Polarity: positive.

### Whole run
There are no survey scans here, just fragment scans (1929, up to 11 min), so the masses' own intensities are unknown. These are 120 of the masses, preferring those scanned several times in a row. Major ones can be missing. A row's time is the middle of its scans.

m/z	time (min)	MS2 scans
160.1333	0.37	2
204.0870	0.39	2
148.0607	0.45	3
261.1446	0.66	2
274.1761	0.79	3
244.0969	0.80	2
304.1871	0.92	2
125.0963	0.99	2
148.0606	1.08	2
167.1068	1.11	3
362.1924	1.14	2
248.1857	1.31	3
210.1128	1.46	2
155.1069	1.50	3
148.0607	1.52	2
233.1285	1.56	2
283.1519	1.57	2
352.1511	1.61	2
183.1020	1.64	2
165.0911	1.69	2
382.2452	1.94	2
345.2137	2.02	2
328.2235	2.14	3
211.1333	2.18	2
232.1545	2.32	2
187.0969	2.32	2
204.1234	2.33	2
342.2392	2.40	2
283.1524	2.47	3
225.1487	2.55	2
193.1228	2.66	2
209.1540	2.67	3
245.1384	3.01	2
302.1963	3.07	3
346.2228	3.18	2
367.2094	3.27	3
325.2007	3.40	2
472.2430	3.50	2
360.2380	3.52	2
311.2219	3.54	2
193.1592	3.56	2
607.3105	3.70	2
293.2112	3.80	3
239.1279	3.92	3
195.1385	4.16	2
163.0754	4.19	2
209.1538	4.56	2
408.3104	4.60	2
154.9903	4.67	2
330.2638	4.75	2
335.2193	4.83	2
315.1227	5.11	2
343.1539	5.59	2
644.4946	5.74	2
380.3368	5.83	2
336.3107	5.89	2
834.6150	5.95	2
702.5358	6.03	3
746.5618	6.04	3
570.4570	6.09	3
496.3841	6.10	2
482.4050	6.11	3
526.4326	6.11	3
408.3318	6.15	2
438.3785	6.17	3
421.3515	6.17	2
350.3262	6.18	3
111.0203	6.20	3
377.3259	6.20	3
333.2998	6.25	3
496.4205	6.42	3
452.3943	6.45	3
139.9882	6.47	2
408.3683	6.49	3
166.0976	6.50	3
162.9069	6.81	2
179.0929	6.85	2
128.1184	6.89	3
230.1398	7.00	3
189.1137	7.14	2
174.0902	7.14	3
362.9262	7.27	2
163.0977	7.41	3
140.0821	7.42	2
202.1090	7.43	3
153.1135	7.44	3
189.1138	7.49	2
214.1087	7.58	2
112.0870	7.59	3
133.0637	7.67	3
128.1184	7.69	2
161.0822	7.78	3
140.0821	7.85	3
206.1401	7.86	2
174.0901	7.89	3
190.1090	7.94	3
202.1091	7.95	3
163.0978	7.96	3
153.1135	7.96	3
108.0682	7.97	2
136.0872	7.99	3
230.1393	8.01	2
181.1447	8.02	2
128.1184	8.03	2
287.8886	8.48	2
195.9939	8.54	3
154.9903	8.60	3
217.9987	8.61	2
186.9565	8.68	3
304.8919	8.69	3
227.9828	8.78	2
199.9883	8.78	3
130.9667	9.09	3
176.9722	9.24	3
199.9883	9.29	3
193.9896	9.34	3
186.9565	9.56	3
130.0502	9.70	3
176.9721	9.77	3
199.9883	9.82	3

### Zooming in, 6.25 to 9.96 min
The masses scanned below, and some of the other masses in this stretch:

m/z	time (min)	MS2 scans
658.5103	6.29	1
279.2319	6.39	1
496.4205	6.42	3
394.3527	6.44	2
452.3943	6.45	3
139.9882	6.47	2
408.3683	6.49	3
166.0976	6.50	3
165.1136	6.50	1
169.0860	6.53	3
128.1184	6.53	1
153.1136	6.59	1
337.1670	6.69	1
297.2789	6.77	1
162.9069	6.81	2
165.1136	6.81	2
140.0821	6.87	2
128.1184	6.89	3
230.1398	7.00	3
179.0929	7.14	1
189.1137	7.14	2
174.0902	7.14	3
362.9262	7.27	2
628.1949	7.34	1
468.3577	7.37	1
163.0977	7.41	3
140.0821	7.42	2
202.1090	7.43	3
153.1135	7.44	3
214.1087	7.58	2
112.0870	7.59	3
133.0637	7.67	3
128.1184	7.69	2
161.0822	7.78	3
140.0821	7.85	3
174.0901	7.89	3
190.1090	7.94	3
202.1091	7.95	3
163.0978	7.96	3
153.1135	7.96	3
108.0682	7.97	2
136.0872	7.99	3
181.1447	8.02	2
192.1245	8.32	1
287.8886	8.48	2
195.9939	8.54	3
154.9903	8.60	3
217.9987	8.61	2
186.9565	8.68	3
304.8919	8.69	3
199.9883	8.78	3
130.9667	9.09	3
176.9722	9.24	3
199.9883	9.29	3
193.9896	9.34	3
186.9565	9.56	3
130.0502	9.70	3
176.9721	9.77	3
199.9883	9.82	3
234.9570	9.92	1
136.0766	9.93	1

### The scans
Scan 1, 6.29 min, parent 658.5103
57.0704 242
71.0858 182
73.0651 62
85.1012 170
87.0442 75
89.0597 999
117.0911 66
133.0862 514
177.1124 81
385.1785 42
Likely formula C33H68O11 ([M+NH4]+, ion C33H72NO11+). Likely class: Organooxygen compounds.
Peak assignments: 177.1124 = C8H17O4+; 133.0862 = C6H13O3+; 117.0911 = C6H13O2+; 89.0597 = C4H9O2+; 87.0442 = C4H7O2+; 85.1012 = C6H13+; 73.0651 = C4H9O+; 71.0858 = C5H11+; 57.0704 = C4H9+
Structure candidates for C33H68O11 [M+NH4]+, most likely first: C13-Alcohol-10-ethoxylate, CCCCCCCCCCCCCOCCOCCOCCOCCOCCOCCOCCOCCOCCOCCO 52%; CC(C)CCCCCCCCCCOCCOCCOCCOCCOCCOCCOCCOCCOCCOCCO 5%; not listed 43%

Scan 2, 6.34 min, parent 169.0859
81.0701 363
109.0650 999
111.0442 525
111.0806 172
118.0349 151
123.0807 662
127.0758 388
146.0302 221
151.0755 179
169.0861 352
Likely formula C9H12O3 ([M+H]+, ion C9H13O3+).
Peak assignments: 169.0861 = C9H13O3+ (precursor); 151.0755 = C9H11O2+; 127.0758 = C7H11O2+; 123.0807 = C8H11O+; 111.0806 = C7H11O+; 111.0442 = C6H7O2+; 109.0650 = C7H9O+; 81.0701 = C6H9+
Structure candidates for C9H12O3 [M+H]+, most likely first: 3,5-dimethyl-5-(2-oxopropyl)furan-2-one, CC(=O)CC1(C)C=C(C)C(=O)O1 11%; 3-methyl-2-(3-oxobutyl)-2H-furan-5-one, CC(=O)CCC1OC(=O)C=C1C 9%; 2-(3-oxobutyl)cyclopentane-1,3-dione, CC(=O)CCC1C(=O)CCC1=O 4%; CC(=O)CCC1=C(C)COC1=O (in silico) 4%; not listed 72%

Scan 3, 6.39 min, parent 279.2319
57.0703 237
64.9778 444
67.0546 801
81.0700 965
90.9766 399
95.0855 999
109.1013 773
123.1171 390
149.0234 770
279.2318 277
Composition C18H31O2+; not identified further. Likely class: Fatty Acyls. Possibly formed in the source.
Peak assignments: 279.2318 = C18H31O2+ (precursor); 123.1171 = C9H15+; 109.1013 = C8H13+; 95.0855 = C7H11+; 81.0700 = C6H9+; 67.0546 = C5H7+; 57.0703 = C4H9+

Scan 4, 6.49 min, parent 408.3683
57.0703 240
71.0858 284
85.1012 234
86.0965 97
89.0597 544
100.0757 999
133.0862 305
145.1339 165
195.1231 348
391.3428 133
Composition C22H50NO5+; not identified further. Likely class: Organooxygen compounds.
Peak assignments: 391.3428 = C22H47O5+; 195.1231 = C8H19O5+; 85.1012 = C6H13+; 71.0858 = C5H11+; 57.0703 = C4H9+

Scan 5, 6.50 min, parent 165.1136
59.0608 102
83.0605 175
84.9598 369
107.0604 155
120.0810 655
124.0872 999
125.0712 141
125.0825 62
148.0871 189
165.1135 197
Composition C8H13N4+; not identified further.
Peak assignments: 165.1135 = C8H13N4+ (precursor); 148.0871 = C8H10N3+; 125.0825 = C5H9N4+; 124.0872 = C6H10N3+; 107.0604 = C6H7N2+; 83.0605 = C4H7N2+; 59.0608 = C2H7N2+

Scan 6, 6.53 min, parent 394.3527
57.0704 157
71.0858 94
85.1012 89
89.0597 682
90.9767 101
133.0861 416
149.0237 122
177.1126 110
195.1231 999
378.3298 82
Likely formula C21H44O5 ([M+NH4]+, ion C21H48NO5+). Likely class: Organooxygen compounds.
Peak assignments: 195.1231 = C8H19O5+; 85.1012 = C6H13+; 71.0858 = C5H11+; 57.0704 = C4H9+

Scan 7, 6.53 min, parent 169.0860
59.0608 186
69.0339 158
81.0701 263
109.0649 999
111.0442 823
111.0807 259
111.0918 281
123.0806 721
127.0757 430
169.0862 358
Likely formula C9H12O3 ([M+H]+, ion C9H13O3+).
Peak assignments: 169.0862 = C9H13O3+ (precursor); 127.0757 = C7H11O2+; 123.0806 = C8H11O+; 111.0807 = C7H11O+; 111.0442 = C6H7O2+; 109.0649 = C7H9O+; 81.0701 = C6H9+; 69.0339 = C4H5O+
Structure candidates for C9H12O3 [M+H]+, most likely first: 3,5-dimethyl-5-(2-oxopropyl)furan-2-one, CC(=O)CC1(C)C=C(C)C(=O)O1 11%; 3-methyl-2-(3-oxobutyl)-2H-furan-5-one, CC(=O)CCC1OC(=O)C=C1C 9%; 2-(3-oxobutyl)cyclopentane-1,3-dione, CC(=O)CCC1C(=O)CCC1=O 4%; CC(=O)CCC1=C(C)COC1=O (in silico) 4%; not listed 72%

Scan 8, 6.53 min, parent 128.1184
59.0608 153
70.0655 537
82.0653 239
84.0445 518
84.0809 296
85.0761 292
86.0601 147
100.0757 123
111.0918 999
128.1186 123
Composition C6H14N3+; not identified further.
Peak assignments: 128.1186 = C6H14N3+ (precursor); 111.0918 = C6H11N2+; 85.0761 = C4H9N2+; 84.0809 = C5H10N+; 82.0653 = C5H8N+; 70.0655 = C4H8N+; 59.0608 = C2H7N2+

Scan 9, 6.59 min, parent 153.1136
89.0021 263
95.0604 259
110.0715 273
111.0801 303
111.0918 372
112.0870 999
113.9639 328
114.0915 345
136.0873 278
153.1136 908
Composition C7H13N4+; not identified further.
Peak assignments: 153.1136 = C7H13N4+ (precursor); 136.0873 = C7H10N3+; 112.0870 = C5H10N3+; 111.0918 = C6H11N2+; 110.0715 = C5H8N3+; 95.0604 = C5H7N2+

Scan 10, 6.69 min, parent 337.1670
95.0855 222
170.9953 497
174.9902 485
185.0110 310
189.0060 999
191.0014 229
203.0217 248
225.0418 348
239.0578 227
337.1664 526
Likely metal adduct ion.

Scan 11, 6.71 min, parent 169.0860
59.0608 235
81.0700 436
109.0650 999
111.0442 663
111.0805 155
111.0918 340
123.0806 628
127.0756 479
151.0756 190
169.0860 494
Composition C9H13O3+; not identified further.
Peak assignments: 169.0860 = C9H13O3+ (precursor); 151.0756 = C9H11O2+; 127.0756 = C7H11O2+; 123.0806 = C8H11O+; 111.0805 = C7H11O+; 111.0442 = C6H7O2+; 109.0650 = C7H9O+; 81.0700 = C6H9+

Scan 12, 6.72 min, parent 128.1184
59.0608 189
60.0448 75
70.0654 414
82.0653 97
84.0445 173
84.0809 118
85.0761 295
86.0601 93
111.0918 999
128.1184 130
Composition C6H14N3+; not identified further.
Peak assignments: 128.1184 = C6H14N3+ (precursor); 111.0918 = C6H11N2+; 85.0761 = C4H9N2+; 84.0809 = C5H10N+; 82.0653 = C5H8N+; 70.0654 = C4H8N+; 59.0608 = C2H7N2+
Structure candidates for C6H13N3 [M+H]+, most likely first: 2-(2-methyl-4,5-dihydroimidazol-1-yl)ethanamine, CC1=NCCN1CCN 10%; not listed 90%

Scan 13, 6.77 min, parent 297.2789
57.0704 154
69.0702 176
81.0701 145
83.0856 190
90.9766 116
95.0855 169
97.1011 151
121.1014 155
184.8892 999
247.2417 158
Composition C19H37O2+; not identified further. Likely class: Fatty Acyls.
Peak assignments: 247.2417 = C18H31+; 121.1014 = C9H13+; 97.1011 = C7H13+; 95.0855 = C7H11+; 83.0856 = C6H11+; 81.0701 = C6H9+; 69.0702 = C5H9+; 57.0704 = C4H9+

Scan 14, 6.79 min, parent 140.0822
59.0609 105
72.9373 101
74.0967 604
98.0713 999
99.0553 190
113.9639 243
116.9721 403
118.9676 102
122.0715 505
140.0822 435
Likely formula C6H9N3O ([M+H]+, ion C6H10N3O+).
Peak assignments: 140.0822 = C6H10N3O+ (precursor); 122.0715 = C6H8N3+; 99.0553 = C4H7N2O+; 98.0713 = C4H8N3+; 59.0609 = C2H7N2+

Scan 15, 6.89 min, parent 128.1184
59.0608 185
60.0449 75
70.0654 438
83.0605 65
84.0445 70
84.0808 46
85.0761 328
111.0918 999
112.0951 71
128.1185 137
Composition C6H14N3+; not identified further.
Peak assignments: 128.1185 = C6H14N3+ (precursor); 111.0918 = C6H11N2+; 85.0761 = C4H9N2+; 84.0808 = C5H10N+; 83.0605 = C4H7N2+; 70.0654 = C4H8N+; 59.0608 = C2H7N2+
Structure candidates for C6H13N3 [M+H]+, most likely first: 2-(2-methyl-4,5-dihydroimidazol-1-yl)ethanamine, CC1=NCCN1CCN 10%; not listed 90%

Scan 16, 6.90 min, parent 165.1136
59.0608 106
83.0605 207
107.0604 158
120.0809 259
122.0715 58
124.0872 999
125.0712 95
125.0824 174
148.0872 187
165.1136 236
Composition C8H13N4+; not identified further.
Peak assignments: 165.1136 = C8H13N4+ (precursor); 148.0872 = C8H10N3+; 125.0824 = C5H9N4+; 124.0872 = C6H10N3+; 122.0715 = C6H8N3+; 107.0604 = C6H7N2+; 83.0605 = C4H7N2+; 59.0608 = C2H7N2+

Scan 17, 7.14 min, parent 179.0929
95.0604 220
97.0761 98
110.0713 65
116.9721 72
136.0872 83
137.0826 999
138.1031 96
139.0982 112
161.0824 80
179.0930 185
Likely formula C8H10N4O ([M+H]+, ion C8H11N4O+).
Peak assignments: 179.0930 = C8H11N4O+ (precursor); 161.0824 = C8H9N4+; 137.0826 = C6H9N4+; 136.0872 = C7H10N3+; 110.0713 = C5H8N3+; 97.0761 = C5H9N2+; 95.0604 = C5H7N2+

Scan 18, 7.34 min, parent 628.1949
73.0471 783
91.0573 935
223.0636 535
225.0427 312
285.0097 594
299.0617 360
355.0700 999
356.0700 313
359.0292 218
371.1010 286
Likely siloxane background ion.

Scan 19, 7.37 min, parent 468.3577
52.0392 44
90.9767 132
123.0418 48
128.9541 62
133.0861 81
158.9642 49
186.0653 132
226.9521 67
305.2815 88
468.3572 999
Low-mass fragments fit 133.0861 C6H13O3+.

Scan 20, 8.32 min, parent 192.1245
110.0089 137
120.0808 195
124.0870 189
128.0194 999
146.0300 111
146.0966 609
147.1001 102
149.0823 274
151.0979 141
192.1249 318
Composition C9H14N5+; not identified further. A better scan would help confirm this. Much of the strong signal is not assigned to this ion.

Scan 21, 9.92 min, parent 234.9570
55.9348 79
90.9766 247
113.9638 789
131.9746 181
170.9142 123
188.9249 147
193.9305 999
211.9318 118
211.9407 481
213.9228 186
Likely inorganic or metal-containing ion.

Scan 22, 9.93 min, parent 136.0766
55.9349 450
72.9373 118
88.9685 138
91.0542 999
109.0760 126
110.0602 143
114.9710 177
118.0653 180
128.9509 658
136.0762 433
Best ion formula, uncertain: C8H10NO+. A better scan would help confirm this.

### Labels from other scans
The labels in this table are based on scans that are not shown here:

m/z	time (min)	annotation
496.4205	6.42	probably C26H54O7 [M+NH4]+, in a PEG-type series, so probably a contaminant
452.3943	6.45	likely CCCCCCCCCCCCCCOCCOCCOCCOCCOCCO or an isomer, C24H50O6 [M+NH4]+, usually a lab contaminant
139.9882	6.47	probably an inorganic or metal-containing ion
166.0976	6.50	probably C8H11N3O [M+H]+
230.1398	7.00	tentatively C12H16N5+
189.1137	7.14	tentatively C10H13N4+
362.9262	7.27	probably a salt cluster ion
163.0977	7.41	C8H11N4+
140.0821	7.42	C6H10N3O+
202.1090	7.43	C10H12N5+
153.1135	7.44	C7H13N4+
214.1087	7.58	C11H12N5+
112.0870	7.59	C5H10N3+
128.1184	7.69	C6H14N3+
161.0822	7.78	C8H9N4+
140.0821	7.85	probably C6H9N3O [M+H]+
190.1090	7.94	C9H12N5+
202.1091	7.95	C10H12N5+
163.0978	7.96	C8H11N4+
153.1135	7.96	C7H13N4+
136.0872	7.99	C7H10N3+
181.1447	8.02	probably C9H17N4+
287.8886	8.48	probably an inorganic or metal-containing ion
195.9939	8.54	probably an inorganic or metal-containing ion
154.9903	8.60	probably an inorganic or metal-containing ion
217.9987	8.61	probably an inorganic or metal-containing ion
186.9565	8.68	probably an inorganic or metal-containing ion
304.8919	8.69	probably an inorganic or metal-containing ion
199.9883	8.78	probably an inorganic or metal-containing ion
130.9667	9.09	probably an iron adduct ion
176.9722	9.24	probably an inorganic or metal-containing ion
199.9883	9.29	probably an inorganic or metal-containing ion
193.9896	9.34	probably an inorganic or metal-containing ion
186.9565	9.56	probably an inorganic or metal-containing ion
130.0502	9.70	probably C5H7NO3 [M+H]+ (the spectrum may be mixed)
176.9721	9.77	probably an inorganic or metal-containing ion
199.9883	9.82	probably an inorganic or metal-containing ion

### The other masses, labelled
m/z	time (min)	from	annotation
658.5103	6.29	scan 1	probably C33H68O11 [M+NH4]+
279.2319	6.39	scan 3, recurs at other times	C18H31O2+ (perhaps background, or a peak's tail)
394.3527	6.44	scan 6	probably C21H44O5 [M+NH4]+, in a PEG-type series, so probably a contaminant
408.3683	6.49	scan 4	C22H50NO5+, in a PEG-type series, so probably a contaminant
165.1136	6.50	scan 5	C8H13N4+
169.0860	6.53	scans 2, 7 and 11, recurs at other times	probably C9H12O3 [M+H]+ (perhaps background, or a peak's tail)
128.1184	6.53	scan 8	C6H14N3+
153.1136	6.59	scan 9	C7H13N4+
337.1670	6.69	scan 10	probably a metal adduct ion
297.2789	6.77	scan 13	C19H37O2+
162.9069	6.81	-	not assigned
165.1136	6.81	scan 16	C8H13N4+
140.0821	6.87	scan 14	probably C6H9N3O [M+H]+
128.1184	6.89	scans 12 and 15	C6H14N3+
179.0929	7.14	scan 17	probably C8H10N4O [M+H]+
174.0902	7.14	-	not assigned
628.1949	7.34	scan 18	probably a siloxane background ion
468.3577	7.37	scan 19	not assigned
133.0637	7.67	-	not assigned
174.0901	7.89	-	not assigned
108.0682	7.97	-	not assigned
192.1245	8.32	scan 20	probably C9H14N5+ (the spectrum may be mixed)
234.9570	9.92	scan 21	probably an inorganic or metal-containing ion
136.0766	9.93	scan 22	tentatively C8H10NO+